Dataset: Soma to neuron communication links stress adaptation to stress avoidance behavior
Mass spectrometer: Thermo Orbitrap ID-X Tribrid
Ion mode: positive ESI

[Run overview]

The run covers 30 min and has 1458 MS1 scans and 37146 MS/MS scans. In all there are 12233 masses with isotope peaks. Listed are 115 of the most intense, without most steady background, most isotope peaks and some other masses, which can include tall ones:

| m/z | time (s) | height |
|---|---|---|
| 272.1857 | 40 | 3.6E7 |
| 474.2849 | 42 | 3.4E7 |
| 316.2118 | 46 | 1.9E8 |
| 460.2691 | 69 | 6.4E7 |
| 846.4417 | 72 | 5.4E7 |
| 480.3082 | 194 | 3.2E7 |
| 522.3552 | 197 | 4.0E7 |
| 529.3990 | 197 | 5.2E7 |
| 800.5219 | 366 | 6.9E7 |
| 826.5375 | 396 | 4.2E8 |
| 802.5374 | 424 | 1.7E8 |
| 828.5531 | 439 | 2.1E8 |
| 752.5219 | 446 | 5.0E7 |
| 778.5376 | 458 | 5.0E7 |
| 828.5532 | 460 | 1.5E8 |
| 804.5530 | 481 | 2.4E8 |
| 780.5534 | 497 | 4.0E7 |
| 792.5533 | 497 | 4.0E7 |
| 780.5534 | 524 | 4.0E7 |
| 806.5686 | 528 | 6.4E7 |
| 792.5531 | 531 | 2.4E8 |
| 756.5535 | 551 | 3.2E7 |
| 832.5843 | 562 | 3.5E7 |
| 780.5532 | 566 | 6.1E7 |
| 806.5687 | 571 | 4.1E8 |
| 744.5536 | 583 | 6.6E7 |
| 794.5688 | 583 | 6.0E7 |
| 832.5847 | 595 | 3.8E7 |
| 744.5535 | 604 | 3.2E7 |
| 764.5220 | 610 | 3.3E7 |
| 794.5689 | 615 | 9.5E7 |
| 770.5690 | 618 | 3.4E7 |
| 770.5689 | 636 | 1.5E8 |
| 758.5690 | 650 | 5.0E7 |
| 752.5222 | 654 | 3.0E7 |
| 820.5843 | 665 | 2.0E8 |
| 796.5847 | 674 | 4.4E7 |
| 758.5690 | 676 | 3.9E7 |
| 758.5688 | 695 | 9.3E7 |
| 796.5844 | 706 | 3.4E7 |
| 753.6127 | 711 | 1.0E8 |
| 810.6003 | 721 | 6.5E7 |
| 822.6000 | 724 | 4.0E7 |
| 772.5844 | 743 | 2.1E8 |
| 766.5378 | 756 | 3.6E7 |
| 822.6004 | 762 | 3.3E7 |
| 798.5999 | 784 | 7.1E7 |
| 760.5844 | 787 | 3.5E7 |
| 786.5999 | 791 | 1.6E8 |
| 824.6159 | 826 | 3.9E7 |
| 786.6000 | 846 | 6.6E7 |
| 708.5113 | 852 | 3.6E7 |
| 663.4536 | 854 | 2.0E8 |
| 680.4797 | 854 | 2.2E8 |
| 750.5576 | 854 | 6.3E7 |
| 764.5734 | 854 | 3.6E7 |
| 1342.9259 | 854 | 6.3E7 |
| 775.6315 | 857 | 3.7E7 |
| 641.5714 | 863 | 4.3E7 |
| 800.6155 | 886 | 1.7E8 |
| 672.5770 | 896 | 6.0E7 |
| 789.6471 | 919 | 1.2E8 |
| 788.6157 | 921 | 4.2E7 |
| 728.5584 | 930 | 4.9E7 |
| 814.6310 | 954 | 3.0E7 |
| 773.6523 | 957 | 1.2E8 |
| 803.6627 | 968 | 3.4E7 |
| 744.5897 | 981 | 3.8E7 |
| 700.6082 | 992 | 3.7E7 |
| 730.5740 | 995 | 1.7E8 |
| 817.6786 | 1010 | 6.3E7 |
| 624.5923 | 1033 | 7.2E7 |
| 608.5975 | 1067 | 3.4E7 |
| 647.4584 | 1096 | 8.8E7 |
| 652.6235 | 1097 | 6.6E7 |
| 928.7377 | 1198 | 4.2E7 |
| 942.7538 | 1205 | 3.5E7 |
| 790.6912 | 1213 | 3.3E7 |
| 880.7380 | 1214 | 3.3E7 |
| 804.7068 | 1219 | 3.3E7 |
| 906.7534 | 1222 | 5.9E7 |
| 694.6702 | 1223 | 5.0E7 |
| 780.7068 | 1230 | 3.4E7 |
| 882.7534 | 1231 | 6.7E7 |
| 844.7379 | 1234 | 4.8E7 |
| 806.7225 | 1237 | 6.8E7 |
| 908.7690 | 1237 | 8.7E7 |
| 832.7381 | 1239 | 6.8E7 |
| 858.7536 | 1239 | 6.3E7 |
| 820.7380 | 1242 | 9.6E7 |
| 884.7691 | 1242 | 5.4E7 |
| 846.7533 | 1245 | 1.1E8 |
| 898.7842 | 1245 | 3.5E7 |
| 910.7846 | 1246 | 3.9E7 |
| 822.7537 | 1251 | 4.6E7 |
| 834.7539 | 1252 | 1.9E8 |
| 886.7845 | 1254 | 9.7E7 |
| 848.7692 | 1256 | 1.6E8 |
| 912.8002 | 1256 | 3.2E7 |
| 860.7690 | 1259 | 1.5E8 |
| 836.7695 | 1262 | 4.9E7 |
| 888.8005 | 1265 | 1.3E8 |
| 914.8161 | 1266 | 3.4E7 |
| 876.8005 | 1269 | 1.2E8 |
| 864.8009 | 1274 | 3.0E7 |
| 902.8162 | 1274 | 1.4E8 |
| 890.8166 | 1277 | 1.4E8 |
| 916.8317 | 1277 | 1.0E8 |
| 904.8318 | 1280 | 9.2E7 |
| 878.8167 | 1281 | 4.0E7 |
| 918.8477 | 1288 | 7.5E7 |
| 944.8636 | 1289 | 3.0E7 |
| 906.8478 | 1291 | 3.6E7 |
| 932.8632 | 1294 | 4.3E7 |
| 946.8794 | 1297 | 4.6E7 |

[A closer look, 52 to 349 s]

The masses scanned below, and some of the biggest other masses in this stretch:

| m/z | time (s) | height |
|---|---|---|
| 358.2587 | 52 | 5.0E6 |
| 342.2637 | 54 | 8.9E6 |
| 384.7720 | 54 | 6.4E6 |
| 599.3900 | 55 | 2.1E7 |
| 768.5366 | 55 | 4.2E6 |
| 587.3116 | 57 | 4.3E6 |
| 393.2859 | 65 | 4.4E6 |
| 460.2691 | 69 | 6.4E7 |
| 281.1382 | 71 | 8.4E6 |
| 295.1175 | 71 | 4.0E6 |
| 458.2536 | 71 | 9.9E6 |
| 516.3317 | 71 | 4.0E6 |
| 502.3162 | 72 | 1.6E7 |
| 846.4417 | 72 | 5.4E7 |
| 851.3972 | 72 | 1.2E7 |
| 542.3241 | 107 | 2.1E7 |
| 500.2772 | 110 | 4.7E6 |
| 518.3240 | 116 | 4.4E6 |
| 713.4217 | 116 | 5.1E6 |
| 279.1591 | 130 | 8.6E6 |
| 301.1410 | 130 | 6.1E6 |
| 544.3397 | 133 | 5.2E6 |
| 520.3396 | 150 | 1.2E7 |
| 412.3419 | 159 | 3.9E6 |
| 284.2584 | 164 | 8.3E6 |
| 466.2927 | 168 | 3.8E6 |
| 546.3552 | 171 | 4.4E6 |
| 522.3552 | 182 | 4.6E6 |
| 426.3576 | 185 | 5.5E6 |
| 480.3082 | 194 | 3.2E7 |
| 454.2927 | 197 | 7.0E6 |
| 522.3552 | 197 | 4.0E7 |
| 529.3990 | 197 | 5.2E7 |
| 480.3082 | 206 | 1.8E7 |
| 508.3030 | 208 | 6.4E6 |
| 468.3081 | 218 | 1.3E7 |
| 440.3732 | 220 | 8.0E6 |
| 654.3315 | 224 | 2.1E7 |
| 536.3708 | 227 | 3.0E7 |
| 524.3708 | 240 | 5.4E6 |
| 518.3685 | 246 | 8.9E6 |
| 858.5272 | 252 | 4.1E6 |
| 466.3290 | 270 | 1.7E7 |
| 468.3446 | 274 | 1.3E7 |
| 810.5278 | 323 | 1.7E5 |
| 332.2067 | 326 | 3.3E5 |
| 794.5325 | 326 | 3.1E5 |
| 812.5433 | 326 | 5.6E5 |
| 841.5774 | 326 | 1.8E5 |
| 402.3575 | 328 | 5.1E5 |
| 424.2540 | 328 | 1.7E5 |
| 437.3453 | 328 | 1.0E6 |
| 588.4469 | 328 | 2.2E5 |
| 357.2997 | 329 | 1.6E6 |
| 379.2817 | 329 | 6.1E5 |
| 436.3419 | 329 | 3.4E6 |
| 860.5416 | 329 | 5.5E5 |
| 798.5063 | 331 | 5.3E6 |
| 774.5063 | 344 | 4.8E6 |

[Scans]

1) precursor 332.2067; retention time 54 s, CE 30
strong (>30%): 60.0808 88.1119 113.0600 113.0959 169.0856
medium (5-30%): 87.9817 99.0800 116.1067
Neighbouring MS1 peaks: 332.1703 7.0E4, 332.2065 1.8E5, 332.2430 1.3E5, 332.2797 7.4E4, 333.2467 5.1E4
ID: Tentative composition C16H30NO6+. The spectrum may be mixed.
Annotated peaks:
  169.0856: C9H13O3+ (loss of C7H17NO3)
  113.0959: C7H13O+
  113.0600: C6H9O2+
  99.0800: C6H11O+

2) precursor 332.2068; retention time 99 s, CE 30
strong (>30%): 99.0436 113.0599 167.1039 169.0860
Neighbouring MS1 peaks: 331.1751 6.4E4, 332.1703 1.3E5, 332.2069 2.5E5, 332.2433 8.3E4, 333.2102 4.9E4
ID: Tentative composition C16H30NO6+. This scan alone may not settle the call.
Annotated peaks:
  169.0860: C9H13O3+ (loss of C7H17NO3)
  113.0599: C6H9O2+
  99.0436: C5H7O2+

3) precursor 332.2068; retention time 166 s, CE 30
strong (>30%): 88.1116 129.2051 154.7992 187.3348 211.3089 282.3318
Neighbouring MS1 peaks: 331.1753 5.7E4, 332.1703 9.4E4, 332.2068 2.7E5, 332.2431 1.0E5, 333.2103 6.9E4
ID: Tentative composition C16H30NO6+. This scan alone may not settle the call. Much of the strong signal is not assigned to this ion.

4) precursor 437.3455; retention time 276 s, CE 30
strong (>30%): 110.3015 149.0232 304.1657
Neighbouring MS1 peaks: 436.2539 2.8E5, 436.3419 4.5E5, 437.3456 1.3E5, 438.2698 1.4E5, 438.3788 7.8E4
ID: Composition C26H46NO4+; not identified further. The selected precursor is its M+1 isotope peak. The spectrum may be mixed.

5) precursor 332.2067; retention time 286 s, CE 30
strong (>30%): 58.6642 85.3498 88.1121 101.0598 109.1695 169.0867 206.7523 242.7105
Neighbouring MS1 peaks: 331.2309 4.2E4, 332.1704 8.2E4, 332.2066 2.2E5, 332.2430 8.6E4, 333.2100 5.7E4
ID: Tentative composition C16H30NO6+. Another ion of the same compound would help confirm this. Much of the strong signal is not assigned to this ion.

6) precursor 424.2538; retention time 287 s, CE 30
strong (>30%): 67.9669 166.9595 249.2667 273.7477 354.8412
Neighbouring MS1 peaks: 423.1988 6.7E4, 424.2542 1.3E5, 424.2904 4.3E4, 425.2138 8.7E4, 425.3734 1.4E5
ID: Tentative composition C19H38NO9+. Another ion of the same compound would help confirm this. Much of the strong signal is not assigned to this ion.

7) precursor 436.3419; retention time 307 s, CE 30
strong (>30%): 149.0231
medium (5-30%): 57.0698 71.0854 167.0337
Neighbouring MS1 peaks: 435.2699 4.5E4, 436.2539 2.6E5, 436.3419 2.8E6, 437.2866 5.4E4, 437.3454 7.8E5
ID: Likely formula C26H42O4 ([M+NH4]+, ion C26H46NO4+).
Annotated peaks:
  167.0337: C8H7O4+
  149.0231: C8H5O3+
  71.0854: C5H11+
  57.0698: C4H9+

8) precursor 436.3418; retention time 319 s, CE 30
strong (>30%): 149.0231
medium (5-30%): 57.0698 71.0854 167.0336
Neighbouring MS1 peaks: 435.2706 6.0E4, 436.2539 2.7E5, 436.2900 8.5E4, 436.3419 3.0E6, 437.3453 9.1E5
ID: Likely formula C26H42O4 ([M+NH4]+, ion C26H46NO4+).
Annotated peaks:
  167.0336: C8H7O4+
  149.0231: C8H5O3+
  71.0854: C5H11+
  57.0698: C4H9+

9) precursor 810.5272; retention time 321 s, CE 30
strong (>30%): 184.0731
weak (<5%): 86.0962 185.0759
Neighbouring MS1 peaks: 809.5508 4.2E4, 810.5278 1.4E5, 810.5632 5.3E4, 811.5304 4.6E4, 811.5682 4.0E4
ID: Composition C44H77NO10P+; not identified further.
Annotated peaks:
  184.0731: C5H15NO4P+
Possible structures (probability):
  CCCCCCCCCCCCCCCC(=O)OCC(COP(=O)([O-])OCC[N+](C)(C)C)OC(=O)CCCC=CCC1C=CC(=O)C1=CC1OC1CCCCC as [M+H]+, p=10%
  CCCCCC(=O)C=CC=CCCCCCCCC(=O)OCC(COP(=O)(O)OCC[N+](C)(C)C)OC(=O)CCCCCCCCc1oc(CCC)c(C)c1C as [M+H]+, p=9%
  CCC=CCC(O)C=CC=CCCCCCCCC(=O)OC(COC(=O)CCCCCCCCc1oc(CCC)c(C)c1C)COP(=O)(O)OCC[N+](C)(C)C as [M+H]+, p=7%
  CCC=CCC=CC=CC(O)CCCCCCCC(=O)OC(COC(=O)CCCCCCCCc1oc(CCC)c(C)c1C)COP(=O)(O)OCC[N+](C)(C)C as [M+H]+, p=7%
  CCCCCC=CC=CC(=O)CCCCCCCC(=O)OCC(COP(=O)(O)OCC[N+](C)(C)C)OC(=O)CCCCCCCCc1oc(CCC)c(C)c1C as [M+H]+, p=7%
  not listed, p=60%

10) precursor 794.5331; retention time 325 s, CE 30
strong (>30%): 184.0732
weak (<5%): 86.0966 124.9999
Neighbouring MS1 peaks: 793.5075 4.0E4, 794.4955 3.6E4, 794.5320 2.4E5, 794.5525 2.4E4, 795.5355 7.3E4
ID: Probably PC 36:6;O, C44H76NO9P, as [M+H]+.
Annotated peaks:
  184.0732: C5H15NO4P+

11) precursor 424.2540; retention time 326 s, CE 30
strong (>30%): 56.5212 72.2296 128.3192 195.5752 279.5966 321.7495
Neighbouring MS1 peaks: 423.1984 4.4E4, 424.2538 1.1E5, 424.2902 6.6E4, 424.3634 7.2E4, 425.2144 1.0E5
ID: Tentative composition C19H38NO9+. Another ion of the same compound would help confirm this. Much of the strong signal is not assigned to this ion. The spectrum may be mixed.

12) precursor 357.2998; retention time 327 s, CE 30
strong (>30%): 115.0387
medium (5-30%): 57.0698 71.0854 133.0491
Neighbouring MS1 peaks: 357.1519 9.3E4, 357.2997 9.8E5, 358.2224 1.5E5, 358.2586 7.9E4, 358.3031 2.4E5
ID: Likely formula C21H40O4 ([M+H]+, ion C21H41O4+). Class: Fatty Acyls.
Annotated peaks:
  133.0491: C5H9O4+
  115.0387: C5H7O3+
  71.0854: C5H11+
  57.0698: C4H9+
Possible structures for C21H40O4 [M+H]+ (probability):
  bis(2-ethylhexyl) pentanedioate, CCCCC(CC)COC(=O)CCCC(=O)OCC(CC)CCCC, p=14%
  bis(2-ethylhexyl) 2-methylbutanedioate, CCCCC(CC)COC(=O)CC(C)C(=O)OCC(CC)CCCC, p=3%
  not listed, p=83%

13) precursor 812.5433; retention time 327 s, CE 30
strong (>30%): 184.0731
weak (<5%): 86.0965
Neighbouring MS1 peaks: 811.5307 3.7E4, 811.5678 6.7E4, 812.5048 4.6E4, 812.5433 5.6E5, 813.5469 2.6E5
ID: Tentative composition C44H79NO10P+.
Annotated peaks:
  184.0731: C5H15NO4P+
  86.0965: C5H12N+

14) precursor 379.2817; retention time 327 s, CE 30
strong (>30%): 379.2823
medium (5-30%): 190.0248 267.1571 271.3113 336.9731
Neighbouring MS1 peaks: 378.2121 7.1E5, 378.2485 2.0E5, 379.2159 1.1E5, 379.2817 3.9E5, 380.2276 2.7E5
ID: Appears at about the same time as scan 12, and the two masses fit one molecule, C21H40O4, as [M+H]+ there and [M+Na]+ here. So this ion is probably C21H40NaO4+.

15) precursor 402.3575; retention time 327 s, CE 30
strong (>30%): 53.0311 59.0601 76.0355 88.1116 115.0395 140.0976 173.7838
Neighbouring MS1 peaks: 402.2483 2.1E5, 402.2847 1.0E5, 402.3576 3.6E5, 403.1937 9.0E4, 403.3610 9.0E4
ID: Tentative composition C23H48NO4+. Much of the strong signal is not assigned to this ion. The spectrum may be mixed.

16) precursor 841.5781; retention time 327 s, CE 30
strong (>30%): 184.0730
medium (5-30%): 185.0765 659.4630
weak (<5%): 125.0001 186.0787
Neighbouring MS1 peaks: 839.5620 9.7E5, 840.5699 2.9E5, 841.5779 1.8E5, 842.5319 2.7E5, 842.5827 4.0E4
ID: Tentative composition C46H83NO10P+. The selected precursor is its M+1 isotope peak.

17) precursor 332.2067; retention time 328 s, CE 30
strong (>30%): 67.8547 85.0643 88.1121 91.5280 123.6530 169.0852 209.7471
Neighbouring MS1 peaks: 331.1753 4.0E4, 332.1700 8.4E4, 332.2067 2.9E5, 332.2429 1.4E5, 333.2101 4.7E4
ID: Tentative composition C16H30NO6+.
Annotated peaks:
  169.0852: C9H13O3+ (loss of C7H17NO3)
  88.1121: C5H14N+
  85.0643: C5H9O+

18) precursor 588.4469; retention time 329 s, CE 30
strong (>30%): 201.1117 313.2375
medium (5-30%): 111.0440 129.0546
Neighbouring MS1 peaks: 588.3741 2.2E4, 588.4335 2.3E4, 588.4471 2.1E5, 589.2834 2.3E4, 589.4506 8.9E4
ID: Likely formula C32H58O8 ([M+NH4]+, ion C32H62NO8+).
Annotated peaks:
  313.2375: C18H33O4+
  201.1117: C10H17O4+
  129.0546: C6H9O3+
  111.0440: C6H7O2+

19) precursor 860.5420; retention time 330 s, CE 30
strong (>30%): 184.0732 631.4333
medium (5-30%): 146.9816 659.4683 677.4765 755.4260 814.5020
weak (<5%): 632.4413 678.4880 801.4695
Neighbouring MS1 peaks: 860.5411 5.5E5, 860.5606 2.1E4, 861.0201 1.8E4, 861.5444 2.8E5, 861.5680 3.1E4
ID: Tentative composition C48H79NO10P+. This scan alone may not settle the call.
Annotated peaks:
  814.5020: C46H73NO9P+ (loss of C2H6O)
  677.4765: C43H65O6+ (loss of C5H14NO4P)
  184.0732: C5H15NO4P+

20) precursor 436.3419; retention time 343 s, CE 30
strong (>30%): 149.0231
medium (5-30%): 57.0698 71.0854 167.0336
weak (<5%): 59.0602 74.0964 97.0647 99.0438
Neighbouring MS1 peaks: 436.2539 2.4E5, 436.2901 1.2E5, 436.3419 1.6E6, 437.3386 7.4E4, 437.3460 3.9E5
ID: Likely formula C26H42O4 ([M+NH4]+, ion C26H46NO4+).
Annotated peaks:
  167.0336: C8H7O4+
  149.0231: C8H5O3+
  71.0854: C5H11+
  57.0698: C4H9+

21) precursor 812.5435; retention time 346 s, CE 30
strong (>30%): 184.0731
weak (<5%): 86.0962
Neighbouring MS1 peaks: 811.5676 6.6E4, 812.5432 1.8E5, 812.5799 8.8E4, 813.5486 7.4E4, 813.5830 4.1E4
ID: Composition C44H79NO10P+; not identified further.
Annotated peaks:
  184.0731: C5H15NO4P+

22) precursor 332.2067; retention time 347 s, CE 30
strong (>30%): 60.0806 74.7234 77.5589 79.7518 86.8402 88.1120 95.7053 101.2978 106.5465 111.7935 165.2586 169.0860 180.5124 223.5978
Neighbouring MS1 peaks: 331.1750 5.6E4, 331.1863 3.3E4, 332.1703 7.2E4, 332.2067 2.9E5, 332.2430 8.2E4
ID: Tentative composition C16H30NO6+. This scan alone may not settle the call. Much of the strong signal is not assigned to this ion.

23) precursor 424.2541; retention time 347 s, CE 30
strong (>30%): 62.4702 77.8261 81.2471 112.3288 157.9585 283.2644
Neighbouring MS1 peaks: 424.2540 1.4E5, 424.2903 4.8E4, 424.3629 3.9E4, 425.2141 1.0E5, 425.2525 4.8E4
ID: Tentative composition C19H38NO9+. Another ion of the same compound would help confirm this. Much of the strong signal is not assigned to this ion.

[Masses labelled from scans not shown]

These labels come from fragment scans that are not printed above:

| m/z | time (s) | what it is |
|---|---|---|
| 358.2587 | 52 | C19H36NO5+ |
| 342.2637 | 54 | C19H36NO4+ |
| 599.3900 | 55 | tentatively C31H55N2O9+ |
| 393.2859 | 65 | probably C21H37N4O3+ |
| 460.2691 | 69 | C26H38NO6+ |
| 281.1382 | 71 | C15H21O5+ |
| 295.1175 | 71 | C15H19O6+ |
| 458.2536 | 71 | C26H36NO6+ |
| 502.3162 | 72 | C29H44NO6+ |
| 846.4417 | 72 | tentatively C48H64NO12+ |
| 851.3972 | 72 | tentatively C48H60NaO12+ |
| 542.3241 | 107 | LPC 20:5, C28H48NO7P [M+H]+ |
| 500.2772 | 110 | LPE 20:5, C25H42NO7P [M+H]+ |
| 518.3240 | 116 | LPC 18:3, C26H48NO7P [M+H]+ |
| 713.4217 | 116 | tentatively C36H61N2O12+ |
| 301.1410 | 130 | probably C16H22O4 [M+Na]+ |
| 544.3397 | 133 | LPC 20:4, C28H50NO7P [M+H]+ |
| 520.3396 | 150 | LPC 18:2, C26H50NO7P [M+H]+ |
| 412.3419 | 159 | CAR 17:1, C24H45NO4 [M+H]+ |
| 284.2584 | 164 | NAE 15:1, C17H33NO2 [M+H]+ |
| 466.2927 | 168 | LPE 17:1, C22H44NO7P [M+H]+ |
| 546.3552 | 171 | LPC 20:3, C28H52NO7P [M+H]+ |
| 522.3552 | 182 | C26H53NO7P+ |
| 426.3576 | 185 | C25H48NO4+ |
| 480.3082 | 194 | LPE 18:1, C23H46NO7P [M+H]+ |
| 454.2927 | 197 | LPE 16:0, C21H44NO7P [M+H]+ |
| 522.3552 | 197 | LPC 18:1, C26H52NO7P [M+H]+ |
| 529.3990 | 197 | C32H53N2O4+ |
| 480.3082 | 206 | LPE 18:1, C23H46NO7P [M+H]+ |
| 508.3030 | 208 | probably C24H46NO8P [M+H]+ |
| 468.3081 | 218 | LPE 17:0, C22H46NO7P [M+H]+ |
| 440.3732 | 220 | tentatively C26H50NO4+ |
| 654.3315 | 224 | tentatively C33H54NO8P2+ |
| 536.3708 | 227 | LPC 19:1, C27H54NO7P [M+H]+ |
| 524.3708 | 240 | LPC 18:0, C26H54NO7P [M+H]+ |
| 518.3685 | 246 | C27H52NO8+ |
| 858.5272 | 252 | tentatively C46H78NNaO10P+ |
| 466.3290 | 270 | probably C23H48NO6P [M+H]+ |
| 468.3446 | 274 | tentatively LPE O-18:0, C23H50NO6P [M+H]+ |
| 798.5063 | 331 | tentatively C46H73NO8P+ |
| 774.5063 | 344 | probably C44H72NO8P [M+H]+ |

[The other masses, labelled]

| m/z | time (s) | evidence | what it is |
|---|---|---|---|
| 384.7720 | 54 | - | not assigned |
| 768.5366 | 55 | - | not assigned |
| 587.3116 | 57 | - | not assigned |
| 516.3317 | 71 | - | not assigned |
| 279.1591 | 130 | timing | probably [M+H]+ of the molecule that gives 301.1410 (C16H22O4) |
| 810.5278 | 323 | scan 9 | C44H77NO10P+ |
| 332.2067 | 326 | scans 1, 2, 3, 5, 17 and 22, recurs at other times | tentatively C16H30NO6+ (the spectrum may be mixed) (perhaps background, or a peak's tail) |
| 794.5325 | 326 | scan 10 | likely PC 36:6;O, C44H76NO9P [M+H]+ |
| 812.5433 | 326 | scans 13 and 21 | tentatively C44H79NO10P+ |
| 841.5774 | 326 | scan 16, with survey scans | probably an isotope peak of 838.5586 |
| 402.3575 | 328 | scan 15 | tentatively C23H48NO4+ (the spectrum may be mixed) |
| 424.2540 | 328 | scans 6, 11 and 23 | tentatively C19H38NO9+ (the spectrum may be mixed) |
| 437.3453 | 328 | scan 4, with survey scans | probably an isotope peak of 436.3419 |
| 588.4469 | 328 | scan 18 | probably C32H58O8 [M+NH4]+ |
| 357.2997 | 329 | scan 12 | probably C21H40O4 [M+H]+ |
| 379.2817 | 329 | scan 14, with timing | probably [M+Na]+ of the molecule that gives 357.2997 (C21H40O4) |
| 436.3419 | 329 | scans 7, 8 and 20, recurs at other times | probably C26H42O4 [M+NH4]+ (perhaps background, or a peak's tail) |
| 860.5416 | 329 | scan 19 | tentatively C48H79NO10P+ |

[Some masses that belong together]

- At 130 s, 2 masses probably come from one molecule, C16H22O4: 301.1410 [M+Na]+ and 279.1591 [M+H]+.
- At 329 s, 2 masses probably come from one molecule, C21H40O4: 357.2997 [M+H]+ and 379.2817 [M+Na]+.